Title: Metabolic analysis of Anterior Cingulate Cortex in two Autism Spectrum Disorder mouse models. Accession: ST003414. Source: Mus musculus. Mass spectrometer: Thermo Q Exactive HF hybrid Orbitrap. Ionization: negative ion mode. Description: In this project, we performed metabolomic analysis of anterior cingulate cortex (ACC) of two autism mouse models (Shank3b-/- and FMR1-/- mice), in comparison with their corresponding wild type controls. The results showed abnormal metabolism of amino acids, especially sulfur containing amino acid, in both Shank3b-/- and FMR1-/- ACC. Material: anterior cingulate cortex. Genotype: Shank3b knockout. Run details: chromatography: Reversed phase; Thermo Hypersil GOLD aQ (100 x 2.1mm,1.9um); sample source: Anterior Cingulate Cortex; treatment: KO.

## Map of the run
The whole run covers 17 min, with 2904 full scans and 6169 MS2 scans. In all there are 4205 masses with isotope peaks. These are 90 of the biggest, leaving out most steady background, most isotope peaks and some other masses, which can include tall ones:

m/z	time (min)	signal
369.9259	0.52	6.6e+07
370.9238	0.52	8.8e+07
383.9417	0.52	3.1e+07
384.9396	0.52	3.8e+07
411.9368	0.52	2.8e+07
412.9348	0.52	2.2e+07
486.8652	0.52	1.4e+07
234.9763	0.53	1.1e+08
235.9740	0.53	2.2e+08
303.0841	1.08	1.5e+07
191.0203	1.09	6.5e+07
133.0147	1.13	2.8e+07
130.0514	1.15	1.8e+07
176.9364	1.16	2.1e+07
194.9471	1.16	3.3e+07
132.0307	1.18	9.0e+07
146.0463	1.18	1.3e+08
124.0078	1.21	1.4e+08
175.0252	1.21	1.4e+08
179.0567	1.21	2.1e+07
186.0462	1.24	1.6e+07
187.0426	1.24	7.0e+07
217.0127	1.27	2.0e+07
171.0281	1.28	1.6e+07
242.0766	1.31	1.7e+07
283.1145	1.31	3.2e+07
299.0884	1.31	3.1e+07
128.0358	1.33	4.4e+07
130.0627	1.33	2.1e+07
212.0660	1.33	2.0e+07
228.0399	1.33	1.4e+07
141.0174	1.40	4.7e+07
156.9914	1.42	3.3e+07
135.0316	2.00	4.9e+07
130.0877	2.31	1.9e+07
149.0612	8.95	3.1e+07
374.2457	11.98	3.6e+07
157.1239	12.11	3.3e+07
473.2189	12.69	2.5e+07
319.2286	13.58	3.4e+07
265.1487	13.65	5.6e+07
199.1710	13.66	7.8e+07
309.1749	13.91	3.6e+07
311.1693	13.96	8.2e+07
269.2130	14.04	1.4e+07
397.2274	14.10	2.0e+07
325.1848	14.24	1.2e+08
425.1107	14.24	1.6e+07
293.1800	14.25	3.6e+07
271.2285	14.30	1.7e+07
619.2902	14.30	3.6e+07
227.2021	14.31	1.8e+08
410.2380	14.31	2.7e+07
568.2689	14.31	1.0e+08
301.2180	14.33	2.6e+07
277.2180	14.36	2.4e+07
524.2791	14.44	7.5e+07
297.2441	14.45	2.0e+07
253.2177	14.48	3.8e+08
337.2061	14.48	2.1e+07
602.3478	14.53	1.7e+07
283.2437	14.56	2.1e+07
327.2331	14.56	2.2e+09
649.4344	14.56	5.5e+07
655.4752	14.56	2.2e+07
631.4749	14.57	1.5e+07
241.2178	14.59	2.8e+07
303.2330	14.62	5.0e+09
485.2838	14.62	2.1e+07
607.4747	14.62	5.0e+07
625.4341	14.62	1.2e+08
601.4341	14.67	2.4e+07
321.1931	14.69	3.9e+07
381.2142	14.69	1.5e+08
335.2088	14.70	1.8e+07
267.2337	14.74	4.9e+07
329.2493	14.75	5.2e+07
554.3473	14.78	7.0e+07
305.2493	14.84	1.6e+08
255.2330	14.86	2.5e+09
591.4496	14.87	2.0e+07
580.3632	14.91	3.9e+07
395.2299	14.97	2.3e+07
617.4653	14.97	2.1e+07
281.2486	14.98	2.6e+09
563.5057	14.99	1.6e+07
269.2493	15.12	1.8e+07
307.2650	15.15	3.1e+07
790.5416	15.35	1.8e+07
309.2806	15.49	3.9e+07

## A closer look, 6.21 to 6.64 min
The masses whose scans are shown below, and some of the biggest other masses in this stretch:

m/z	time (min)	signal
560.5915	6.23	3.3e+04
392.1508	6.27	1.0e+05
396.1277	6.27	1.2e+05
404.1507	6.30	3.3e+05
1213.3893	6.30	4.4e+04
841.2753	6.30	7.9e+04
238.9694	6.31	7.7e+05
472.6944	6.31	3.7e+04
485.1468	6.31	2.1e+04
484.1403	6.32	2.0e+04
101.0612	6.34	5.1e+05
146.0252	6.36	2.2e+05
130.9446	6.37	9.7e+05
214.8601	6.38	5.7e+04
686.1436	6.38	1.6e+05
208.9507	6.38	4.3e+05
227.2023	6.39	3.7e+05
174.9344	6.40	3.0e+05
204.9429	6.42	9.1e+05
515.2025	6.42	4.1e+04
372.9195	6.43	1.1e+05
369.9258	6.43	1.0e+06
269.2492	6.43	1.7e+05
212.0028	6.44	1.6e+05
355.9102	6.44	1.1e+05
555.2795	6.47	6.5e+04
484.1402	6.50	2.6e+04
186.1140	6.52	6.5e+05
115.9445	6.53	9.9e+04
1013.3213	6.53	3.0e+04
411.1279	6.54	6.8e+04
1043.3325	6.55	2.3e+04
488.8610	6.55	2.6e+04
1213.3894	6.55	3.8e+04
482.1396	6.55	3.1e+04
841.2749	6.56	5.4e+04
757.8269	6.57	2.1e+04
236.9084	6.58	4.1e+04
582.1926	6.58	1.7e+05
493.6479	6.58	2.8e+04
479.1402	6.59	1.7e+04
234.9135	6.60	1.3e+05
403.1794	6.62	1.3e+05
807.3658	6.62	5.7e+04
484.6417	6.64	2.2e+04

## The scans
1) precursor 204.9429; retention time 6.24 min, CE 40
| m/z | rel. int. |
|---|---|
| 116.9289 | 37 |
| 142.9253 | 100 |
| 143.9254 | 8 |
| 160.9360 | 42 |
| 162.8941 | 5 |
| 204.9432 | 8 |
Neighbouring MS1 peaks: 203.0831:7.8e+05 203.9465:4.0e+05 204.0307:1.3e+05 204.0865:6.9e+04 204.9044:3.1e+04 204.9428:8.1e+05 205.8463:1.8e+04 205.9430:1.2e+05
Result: Reads as inorganic or metal-containing ion.

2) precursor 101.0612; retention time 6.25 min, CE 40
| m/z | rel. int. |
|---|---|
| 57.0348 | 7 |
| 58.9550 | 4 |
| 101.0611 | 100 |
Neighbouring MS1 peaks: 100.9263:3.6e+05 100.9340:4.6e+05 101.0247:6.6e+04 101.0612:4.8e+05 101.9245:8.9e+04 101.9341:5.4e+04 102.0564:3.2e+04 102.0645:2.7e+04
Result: Ion C5H9O2-, likely [M-H]- of C5H10O2; structure open. A better scan would help confirm this. The spectrum may be mixed.
Ranked candidates for C5H10O2 [M-H]-: 0.29 isovalerate, CC(C)CC(=O)O; 0.09 2-methylbutanoate, CCC(C)C(=O)O; 0.62 not listed
Assigned peaks: 57.0348 C3H5O- loss of C2H4O; 101.0611 C5H9O2- (precursor)

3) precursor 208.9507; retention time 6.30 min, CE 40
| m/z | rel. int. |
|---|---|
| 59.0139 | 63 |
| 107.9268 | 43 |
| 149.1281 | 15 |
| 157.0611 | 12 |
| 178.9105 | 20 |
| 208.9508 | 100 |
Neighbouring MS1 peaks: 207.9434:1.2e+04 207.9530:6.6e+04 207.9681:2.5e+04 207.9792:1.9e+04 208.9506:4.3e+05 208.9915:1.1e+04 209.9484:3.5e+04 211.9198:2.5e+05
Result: Reads as inorganic or metal-containing ion. A better scan would help confirm this.

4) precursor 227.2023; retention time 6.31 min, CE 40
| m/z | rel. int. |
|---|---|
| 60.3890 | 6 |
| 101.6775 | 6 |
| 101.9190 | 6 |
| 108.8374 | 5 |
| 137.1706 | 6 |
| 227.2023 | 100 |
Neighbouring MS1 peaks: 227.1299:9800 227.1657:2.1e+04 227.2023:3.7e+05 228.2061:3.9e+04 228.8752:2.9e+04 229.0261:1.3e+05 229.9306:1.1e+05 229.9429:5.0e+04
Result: Ion formula probably C14H27O2-. A better scan would help confirm this.

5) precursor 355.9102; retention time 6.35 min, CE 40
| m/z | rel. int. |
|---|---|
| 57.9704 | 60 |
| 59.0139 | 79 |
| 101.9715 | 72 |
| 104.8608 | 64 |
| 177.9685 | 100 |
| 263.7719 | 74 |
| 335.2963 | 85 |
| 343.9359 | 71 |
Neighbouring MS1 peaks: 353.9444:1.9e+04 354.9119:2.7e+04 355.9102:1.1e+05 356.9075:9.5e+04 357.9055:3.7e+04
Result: Reads as inorganic or metal-containing ion.

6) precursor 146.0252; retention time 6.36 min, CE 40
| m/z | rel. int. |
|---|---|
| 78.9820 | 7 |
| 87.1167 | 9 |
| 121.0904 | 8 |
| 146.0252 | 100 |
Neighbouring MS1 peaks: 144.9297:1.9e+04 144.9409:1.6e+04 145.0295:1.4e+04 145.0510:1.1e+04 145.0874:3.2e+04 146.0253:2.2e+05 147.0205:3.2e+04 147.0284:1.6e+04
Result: Ion C8H4NO2-, likely [M-H]- of C8H5NO2; structure open.

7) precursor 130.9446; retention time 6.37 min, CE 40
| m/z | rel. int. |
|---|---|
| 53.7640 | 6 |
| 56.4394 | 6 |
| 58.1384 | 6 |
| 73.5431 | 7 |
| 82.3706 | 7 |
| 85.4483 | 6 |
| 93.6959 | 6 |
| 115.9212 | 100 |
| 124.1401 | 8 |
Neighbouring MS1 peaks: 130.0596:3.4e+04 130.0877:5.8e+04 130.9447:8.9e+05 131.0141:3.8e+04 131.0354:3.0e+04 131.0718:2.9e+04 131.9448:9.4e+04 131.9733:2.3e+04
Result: Reads as inorganic or metal-containing ion. A better scan would help confirm this.

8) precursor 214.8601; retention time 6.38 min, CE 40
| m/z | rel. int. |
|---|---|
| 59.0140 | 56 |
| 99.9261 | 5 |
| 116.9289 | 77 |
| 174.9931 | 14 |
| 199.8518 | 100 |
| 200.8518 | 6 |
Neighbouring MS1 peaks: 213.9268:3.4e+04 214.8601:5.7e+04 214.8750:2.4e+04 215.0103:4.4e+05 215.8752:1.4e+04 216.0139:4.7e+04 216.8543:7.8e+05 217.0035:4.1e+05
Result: Reads as inorganic or metal-containing ion. The spectrum may be mixed.

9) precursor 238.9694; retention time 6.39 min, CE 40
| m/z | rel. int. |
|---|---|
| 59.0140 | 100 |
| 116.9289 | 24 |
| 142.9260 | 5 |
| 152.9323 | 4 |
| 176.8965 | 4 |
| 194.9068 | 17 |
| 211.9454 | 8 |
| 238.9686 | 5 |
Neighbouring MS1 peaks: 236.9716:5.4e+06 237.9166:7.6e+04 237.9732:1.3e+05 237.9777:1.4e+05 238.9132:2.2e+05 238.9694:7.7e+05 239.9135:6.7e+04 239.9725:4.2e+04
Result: Formula candidates: C6H7O6S2-, score 0.49. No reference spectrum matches.

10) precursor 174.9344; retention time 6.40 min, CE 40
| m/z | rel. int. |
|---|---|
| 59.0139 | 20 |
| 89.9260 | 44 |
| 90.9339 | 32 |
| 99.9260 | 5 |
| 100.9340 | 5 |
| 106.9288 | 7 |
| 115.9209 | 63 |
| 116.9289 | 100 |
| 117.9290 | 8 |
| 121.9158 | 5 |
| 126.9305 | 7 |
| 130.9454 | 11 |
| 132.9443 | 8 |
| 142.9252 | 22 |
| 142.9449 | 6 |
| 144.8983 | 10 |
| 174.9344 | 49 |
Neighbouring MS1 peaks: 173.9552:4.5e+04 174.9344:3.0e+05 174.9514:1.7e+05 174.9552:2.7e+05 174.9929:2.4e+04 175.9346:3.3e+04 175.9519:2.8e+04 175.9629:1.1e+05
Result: Reads as inorganic or metal-containing ion. The spectrum may be mixed.

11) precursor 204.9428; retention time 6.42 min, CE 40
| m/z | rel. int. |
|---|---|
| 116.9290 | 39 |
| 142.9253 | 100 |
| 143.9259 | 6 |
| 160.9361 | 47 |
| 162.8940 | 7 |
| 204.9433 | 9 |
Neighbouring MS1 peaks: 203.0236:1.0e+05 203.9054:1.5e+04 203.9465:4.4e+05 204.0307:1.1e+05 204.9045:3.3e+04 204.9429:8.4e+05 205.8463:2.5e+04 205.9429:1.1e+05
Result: Reads as inorganic or metal-containing ion.

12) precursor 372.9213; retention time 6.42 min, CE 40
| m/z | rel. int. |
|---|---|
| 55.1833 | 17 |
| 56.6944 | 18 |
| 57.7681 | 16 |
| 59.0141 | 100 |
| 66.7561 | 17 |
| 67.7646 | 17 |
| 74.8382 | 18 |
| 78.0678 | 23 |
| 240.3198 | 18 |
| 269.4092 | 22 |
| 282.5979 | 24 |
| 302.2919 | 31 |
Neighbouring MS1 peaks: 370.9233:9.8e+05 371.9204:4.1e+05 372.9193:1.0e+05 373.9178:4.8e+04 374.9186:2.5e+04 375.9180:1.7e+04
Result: Ion formula probably C12H6BrO9-. Some main peaks are unassigned, so the spectrum may be mixed.

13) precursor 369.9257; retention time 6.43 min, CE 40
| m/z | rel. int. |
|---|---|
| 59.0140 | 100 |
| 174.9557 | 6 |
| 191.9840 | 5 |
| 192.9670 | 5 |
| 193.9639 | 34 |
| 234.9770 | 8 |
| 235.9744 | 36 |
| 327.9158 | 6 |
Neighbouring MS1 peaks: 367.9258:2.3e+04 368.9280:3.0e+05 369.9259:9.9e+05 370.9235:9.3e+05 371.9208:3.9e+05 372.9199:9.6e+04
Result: Reads as inorganic or metal-containing ion.

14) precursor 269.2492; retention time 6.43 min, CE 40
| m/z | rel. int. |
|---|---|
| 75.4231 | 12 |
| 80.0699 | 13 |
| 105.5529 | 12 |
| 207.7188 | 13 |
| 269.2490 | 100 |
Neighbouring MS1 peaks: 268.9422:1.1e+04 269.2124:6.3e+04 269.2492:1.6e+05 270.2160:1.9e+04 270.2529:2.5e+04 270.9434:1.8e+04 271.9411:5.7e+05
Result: Ion formula probably C17H33O2-. A better scan would help confirm this.

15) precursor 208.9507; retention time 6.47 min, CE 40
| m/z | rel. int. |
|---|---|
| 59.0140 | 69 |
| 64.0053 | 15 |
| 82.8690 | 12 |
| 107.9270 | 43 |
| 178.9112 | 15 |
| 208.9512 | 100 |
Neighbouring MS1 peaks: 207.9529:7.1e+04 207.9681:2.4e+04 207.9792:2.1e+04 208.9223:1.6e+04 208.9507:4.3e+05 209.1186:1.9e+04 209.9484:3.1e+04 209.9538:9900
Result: Reads as inorganic or metal-containing ion. A better scan would help confirm this.

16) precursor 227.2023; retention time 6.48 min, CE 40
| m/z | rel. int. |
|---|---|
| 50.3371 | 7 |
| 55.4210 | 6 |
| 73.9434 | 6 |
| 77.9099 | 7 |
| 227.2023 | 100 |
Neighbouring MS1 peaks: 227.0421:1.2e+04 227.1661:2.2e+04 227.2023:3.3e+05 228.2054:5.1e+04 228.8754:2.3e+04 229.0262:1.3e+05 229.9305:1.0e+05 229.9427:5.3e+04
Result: Ion formula probably C14H27O2-. A better scan would help confirm this.

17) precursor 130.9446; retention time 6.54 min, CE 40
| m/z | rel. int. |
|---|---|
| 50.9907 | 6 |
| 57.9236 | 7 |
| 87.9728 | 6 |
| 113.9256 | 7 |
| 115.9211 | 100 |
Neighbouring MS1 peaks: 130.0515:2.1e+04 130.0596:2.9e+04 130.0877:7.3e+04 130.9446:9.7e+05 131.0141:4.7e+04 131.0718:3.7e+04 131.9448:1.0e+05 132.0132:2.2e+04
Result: Reads as inorganic or metal-containing ion. A better scan would help confirm this.

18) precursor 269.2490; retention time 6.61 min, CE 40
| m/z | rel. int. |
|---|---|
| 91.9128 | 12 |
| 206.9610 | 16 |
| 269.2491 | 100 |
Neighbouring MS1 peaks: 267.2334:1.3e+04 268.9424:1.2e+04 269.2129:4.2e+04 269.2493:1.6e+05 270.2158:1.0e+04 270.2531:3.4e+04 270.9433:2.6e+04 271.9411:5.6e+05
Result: Ion formula probably C17H33O2-. A better scan would help confirm this.

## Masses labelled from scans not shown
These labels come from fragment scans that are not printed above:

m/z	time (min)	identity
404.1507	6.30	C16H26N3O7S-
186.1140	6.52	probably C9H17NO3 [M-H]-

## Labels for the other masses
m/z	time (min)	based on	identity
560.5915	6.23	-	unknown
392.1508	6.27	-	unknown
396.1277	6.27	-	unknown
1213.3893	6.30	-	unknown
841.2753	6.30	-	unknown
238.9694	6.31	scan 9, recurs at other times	unknown (perhaps background, or a peak's tail)
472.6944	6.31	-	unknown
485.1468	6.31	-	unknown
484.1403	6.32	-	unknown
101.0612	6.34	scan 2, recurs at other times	probably C5H10O2 [M-H]- (the spectrum may be mixed) (perhaps background, or a peak's tail)
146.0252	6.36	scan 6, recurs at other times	probably C8H5NO2 [M-H]- (perhaps background, or a peak's tail)
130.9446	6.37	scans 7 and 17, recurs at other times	probably an inorganic or metal-containing ion (perhaps background, or a peak's tail)
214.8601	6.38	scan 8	probably an inorganic or metal-containing ion
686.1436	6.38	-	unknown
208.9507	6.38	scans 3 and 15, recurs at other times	probably an inorganic or metal-containing ion (perhaps background, or a peak's tail)
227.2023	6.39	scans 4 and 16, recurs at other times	tentatively C14H27O2- (perhaps background, or a peak's tail)
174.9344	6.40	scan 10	probably an inorganic or metal-containing ion
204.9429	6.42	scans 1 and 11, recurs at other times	probably an inorganic or metal-containing ion (perhaps background, or a peak's tail)
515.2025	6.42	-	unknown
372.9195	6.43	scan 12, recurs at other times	tentatively C12H6BrO9- (the spectrum may be mixed) (perhaps background, or a peak's tail)
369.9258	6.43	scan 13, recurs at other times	probably an inorganic or metal-containing ion (perhaps background, or a peak's tail)
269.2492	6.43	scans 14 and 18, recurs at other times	tentatively C17H33O2- (perhaps background, or a peak's tail)
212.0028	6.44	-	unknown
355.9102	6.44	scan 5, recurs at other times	probably an inorganic or metal-containing ion (perhaps background, or a peak's tail)
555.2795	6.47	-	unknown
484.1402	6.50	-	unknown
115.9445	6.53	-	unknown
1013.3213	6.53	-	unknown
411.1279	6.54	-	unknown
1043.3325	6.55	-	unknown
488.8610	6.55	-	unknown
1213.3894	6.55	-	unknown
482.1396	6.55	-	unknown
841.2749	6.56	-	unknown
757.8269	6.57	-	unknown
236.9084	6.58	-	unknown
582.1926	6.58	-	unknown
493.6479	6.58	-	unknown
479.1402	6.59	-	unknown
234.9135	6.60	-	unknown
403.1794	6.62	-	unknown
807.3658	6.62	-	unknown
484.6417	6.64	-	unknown